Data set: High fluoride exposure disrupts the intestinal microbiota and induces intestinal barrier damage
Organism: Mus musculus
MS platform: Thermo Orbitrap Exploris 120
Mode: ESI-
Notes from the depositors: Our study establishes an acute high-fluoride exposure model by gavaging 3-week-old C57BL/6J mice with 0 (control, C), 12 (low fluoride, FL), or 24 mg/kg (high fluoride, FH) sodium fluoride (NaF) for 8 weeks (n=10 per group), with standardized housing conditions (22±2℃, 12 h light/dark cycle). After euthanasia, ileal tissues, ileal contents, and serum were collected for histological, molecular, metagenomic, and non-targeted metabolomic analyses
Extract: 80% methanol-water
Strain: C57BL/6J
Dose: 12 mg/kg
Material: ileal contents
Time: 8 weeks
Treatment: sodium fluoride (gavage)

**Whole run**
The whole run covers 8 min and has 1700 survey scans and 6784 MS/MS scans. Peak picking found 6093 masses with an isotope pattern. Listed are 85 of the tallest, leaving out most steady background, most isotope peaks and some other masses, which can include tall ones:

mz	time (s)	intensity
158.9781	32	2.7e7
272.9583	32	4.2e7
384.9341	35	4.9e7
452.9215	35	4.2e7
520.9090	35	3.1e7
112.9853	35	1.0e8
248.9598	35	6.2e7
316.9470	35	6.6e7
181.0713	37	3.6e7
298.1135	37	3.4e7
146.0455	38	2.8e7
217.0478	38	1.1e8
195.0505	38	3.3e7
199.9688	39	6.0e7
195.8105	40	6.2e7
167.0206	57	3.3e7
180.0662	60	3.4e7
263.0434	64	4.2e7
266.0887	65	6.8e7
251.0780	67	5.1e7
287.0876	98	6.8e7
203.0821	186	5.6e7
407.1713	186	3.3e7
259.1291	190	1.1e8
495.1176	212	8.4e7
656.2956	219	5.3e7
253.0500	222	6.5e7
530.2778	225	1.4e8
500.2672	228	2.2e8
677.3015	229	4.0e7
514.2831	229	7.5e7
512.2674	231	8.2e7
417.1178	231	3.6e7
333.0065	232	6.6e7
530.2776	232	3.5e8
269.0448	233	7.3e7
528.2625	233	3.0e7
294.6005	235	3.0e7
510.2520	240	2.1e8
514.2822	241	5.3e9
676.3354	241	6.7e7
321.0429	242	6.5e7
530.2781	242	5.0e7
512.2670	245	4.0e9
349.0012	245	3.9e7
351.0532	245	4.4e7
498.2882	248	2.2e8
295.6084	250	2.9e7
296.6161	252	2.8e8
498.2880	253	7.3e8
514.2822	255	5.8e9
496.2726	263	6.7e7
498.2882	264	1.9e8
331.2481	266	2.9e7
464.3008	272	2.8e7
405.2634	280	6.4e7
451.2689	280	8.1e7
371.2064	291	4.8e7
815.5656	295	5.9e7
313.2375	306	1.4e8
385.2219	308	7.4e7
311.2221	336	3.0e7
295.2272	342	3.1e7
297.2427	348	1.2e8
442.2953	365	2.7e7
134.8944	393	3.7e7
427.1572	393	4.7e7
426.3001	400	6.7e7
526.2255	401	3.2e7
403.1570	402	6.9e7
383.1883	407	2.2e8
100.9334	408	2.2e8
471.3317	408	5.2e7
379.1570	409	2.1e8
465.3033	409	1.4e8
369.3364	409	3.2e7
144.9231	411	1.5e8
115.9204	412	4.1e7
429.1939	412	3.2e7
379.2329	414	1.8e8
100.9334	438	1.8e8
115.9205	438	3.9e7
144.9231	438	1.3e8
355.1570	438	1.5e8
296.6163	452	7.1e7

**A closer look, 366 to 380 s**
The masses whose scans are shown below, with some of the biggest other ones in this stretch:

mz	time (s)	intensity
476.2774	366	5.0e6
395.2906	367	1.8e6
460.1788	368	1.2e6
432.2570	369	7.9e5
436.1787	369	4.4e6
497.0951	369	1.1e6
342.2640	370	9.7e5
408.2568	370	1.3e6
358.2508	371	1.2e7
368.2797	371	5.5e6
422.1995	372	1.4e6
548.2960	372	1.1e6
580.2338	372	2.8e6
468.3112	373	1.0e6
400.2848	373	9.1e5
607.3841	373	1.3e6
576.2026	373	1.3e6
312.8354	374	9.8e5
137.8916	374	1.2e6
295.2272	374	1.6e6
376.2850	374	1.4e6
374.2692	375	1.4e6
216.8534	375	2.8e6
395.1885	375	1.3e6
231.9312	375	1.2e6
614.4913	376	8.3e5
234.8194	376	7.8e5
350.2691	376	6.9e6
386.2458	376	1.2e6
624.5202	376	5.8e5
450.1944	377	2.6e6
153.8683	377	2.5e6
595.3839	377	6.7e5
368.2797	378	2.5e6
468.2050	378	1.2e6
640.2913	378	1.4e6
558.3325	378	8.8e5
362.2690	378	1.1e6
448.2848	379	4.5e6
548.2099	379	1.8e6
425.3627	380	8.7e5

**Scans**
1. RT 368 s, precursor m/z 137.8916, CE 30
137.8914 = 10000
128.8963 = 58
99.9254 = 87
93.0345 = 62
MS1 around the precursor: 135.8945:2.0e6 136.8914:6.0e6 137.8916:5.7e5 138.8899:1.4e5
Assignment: Reads as inorganic or metal-containing ion. This scan alone may not settle the call. Confidence 0.78.

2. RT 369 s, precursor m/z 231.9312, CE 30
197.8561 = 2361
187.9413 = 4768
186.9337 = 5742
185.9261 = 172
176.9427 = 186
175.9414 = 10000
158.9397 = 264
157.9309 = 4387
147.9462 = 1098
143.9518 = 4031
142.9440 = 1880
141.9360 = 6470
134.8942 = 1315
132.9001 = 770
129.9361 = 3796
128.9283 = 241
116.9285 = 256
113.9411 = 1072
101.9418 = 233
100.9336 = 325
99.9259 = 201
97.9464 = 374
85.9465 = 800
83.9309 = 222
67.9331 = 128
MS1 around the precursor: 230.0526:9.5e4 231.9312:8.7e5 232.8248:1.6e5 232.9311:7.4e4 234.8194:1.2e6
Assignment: Reads as inorganic or metal-containing ion. Confidence 0.80.

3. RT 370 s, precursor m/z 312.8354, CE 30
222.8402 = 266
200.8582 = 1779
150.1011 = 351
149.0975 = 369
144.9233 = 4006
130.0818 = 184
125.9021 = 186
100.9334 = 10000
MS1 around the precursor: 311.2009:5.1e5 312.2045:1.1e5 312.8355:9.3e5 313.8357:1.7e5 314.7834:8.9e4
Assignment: Reads as inorganic or metal-containing ion. Confidence 0.80.

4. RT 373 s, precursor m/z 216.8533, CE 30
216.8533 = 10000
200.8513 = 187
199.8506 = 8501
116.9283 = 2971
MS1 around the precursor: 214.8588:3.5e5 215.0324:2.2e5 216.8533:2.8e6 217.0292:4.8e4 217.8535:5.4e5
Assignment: Reads as inorganic or metal-containing ion. Confidence 0.80.

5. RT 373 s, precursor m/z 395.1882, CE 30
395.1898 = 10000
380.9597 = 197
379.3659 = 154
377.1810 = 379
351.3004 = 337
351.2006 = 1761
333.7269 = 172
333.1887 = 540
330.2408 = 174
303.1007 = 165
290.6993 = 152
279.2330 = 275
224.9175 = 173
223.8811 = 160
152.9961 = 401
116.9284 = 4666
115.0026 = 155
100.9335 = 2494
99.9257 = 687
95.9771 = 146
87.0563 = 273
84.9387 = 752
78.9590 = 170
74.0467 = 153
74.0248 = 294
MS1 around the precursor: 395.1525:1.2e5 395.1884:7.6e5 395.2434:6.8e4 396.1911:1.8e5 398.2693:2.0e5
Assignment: Unknown.

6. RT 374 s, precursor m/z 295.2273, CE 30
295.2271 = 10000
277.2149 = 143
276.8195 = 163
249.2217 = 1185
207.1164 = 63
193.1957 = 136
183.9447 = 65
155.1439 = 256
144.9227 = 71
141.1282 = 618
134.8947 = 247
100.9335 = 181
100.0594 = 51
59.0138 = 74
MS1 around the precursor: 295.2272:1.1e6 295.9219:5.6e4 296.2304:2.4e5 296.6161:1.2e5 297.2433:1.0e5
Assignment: Ion formula C18H31O3-; adduct and structure open. Confidence 1.00.
Fragment ions: 295.2271 = precursor; 249.2217 = C17H29O- (loss of CH2O2); 193.1957 = C14H25-; 155.1439 = C10H19O-; 141.1282 = C9H17O-; 59.0138 = C2H3O2-

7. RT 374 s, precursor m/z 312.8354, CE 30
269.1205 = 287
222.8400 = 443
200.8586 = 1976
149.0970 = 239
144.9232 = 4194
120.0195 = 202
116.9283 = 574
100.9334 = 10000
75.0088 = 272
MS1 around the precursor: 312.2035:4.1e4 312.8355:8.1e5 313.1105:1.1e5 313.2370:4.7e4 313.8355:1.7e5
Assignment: Reads as inorganic or metal-containing ion. Confidence 0.80.

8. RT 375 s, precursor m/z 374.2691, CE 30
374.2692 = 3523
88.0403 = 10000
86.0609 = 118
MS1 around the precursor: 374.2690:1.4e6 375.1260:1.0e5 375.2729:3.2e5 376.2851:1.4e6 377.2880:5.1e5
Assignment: Ion C23H36NO3-, likely [M-H]- of C23H37NO3; structure open. Confidence 0.81. Class: Carboxylic acids and derivatives.
Fragment ions: 374.2692 = precursor; 88.0403 = C3H6NO2-

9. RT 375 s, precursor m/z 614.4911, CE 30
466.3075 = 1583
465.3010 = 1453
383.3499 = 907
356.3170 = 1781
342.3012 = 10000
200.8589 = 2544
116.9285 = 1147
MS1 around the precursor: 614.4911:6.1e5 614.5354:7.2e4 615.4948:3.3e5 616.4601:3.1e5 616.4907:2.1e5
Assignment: Formula candidates: C36H69ClNO4- 0.22.

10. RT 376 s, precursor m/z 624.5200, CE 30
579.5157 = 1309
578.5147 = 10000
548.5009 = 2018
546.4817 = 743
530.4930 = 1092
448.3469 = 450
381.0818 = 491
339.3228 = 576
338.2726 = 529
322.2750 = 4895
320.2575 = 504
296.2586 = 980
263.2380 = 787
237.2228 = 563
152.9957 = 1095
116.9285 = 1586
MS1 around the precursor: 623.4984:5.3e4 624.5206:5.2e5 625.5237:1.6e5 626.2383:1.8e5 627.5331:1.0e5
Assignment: Ion formula C37H70NO6-; adduct and structure open. Confidence 0.97.
Fragment ions: 578.5147 = C36H68NO4- (loss of CH2O2); 530.4930 = C35H64NO2- (loss of C2H6O4); 322.2750 = C20H36NO2-; 296.2586 = C18H34NO2-; 263.2380 = C18H31O-; 237.2228 = C16H29O-

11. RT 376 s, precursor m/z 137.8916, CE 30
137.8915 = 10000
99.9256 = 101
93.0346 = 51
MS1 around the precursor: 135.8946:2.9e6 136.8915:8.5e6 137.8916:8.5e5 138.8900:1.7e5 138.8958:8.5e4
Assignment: Reads as inorganic or metal-containing ion. This scan alone may not settle the call. Confidence 0.78.

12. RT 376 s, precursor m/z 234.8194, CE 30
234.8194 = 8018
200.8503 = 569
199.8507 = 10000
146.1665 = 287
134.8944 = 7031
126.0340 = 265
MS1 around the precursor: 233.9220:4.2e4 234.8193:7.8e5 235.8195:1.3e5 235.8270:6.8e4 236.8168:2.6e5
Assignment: Reads as inorganic or metal-containing ion. Confidence 0.80.

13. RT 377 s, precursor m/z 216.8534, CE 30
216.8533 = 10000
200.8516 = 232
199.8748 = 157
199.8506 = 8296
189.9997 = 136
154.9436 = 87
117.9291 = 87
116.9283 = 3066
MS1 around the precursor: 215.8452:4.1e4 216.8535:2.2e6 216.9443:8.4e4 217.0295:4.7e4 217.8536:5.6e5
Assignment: Reads as inorganic or metal-containing ion. Confidence 0.80.

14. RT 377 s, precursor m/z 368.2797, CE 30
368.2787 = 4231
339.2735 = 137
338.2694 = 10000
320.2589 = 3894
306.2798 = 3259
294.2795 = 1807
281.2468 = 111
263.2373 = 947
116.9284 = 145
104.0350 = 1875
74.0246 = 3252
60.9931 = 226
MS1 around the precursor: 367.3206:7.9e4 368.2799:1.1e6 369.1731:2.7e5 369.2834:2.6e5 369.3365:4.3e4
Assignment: Ion C21H38NO4-, likely [M-H]- of C21H39NO4; structure open. Confidence 1.00. Class: Carboxylic acids and derivatives.
Fragment ions: 368.2787 = precursor; 338.2694 = C20H36NO3- (loss of CH2O); 320.2589 = C20H34NO2- (loss of CH4O2); 306.2798 = C20H36NO- (loss of CH2O3); 294.2795 = C19H36NO- (loss of C2H2O3); 263.2373 = C18H31O-; 104.0350 = C3H6NO3-; 74.0246 = C2H4NO2-

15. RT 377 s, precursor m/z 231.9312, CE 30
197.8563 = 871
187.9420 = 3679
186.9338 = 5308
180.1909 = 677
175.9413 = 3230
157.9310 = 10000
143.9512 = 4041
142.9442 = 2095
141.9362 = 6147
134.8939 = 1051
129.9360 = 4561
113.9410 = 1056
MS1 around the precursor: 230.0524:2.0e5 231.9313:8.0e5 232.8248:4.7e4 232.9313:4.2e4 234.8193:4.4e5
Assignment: Reads as inorganic or metal-containing ion. Confidence 0.80.

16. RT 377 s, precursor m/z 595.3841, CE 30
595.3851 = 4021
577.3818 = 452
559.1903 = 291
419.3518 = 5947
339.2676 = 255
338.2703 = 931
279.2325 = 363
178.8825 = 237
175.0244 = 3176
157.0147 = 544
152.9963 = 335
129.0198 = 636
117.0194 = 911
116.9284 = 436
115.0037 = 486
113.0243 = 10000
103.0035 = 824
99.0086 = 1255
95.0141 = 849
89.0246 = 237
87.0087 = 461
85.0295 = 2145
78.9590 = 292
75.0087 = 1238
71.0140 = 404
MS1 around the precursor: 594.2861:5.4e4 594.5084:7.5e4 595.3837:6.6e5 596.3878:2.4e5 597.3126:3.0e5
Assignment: Tentative composition C33H55O9-. Confidence 0.83.
Fragment ions: 595.3851 = precursor; 419.3518 = C27H47O3-; 175.0244 = C6H7O6-; 157.0147 = C6H5O5-; 129.0198 = C5H5O4-; 117.0194 = C4H5O4-; 115.0037 = C4H3O4-; 113.0243 = C5H5O3-; 103.0035 = C3H3O4-; 99.0086 = C4H3O3-; 95.0141 = C5H3O2-; 87.0087 = C3H3O3-; 85.0295 = C4H5O2-; 75.0087 = C2H3O3-; 71.0140 = C3H3O2-

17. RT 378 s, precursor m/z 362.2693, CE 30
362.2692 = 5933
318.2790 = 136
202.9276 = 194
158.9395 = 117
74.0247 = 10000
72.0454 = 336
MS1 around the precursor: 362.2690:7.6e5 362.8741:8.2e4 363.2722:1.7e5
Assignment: A weak lead: FA 20:3 amide of glycine, C22H37NO3, [M-H]-. Confidence 0.54.
Fragment ions: 362.2692 = precursor; 74.0247 = C2H4NO2-

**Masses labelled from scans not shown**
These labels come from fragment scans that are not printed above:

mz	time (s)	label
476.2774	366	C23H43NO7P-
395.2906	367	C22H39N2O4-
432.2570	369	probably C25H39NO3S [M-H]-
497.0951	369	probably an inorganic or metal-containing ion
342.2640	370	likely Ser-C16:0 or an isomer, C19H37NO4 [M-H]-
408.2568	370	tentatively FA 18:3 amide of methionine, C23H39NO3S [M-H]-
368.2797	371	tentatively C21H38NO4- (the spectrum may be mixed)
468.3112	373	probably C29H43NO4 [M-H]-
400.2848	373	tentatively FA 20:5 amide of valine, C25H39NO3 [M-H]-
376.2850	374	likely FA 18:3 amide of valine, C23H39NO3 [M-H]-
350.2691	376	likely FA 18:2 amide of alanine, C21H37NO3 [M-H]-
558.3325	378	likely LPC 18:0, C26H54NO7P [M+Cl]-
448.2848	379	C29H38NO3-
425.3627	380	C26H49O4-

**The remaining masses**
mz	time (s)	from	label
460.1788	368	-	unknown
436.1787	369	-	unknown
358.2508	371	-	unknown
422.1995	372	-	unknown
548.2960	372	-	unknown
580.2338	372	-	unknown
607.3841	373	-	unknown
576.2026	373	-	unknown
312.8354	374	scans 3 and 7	probably an inorganic or metal-containing ion
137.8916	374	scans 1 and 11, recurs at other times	probably an inorganic or metal-containing ion (perhaps background, or a peak's tail)
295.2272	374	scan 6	C18H31O3-
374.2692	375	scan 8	probably C23H37NO3 [M-H]-
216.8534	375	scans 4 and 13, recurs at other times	probably an inorganic or metal-containing ion (perhaps background, or a peak's tail)
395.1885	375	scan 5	unknown
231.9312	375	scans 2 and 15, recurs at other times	probably an inorganic or metal-containing ion (perhaps background, or a peak's tail)
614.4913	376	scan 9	unknown
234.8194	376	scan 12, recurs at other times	probably an inorganic or metal-containing ion (perhaps background, or a peak's tail)
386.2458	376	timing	probably [M+Cl]- of the molecule that gives 350.2691 (likely FA 18:2 amide of alanine)
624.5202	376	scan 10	C37H70NO6-
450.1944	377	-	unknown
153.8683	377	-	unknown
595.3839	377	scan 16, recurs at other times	tentatively C33H55O9- (perhaps background, or a peak's tail)
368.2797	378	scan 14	probably C21H39NO4 [M-H]-
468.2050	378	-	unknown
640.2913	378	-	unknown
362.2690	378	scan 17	tentatively FA 20:3 amide of glycine, C22H37NO3 [M-H]-
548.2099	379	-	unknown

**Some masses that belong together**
- At 376 s, 2 masses probably come from one molecule, likely FA 18:2 amide of alanine (C21H37NO3): 350.2691 [M-H]- and 386.2458 [M+Cl]-.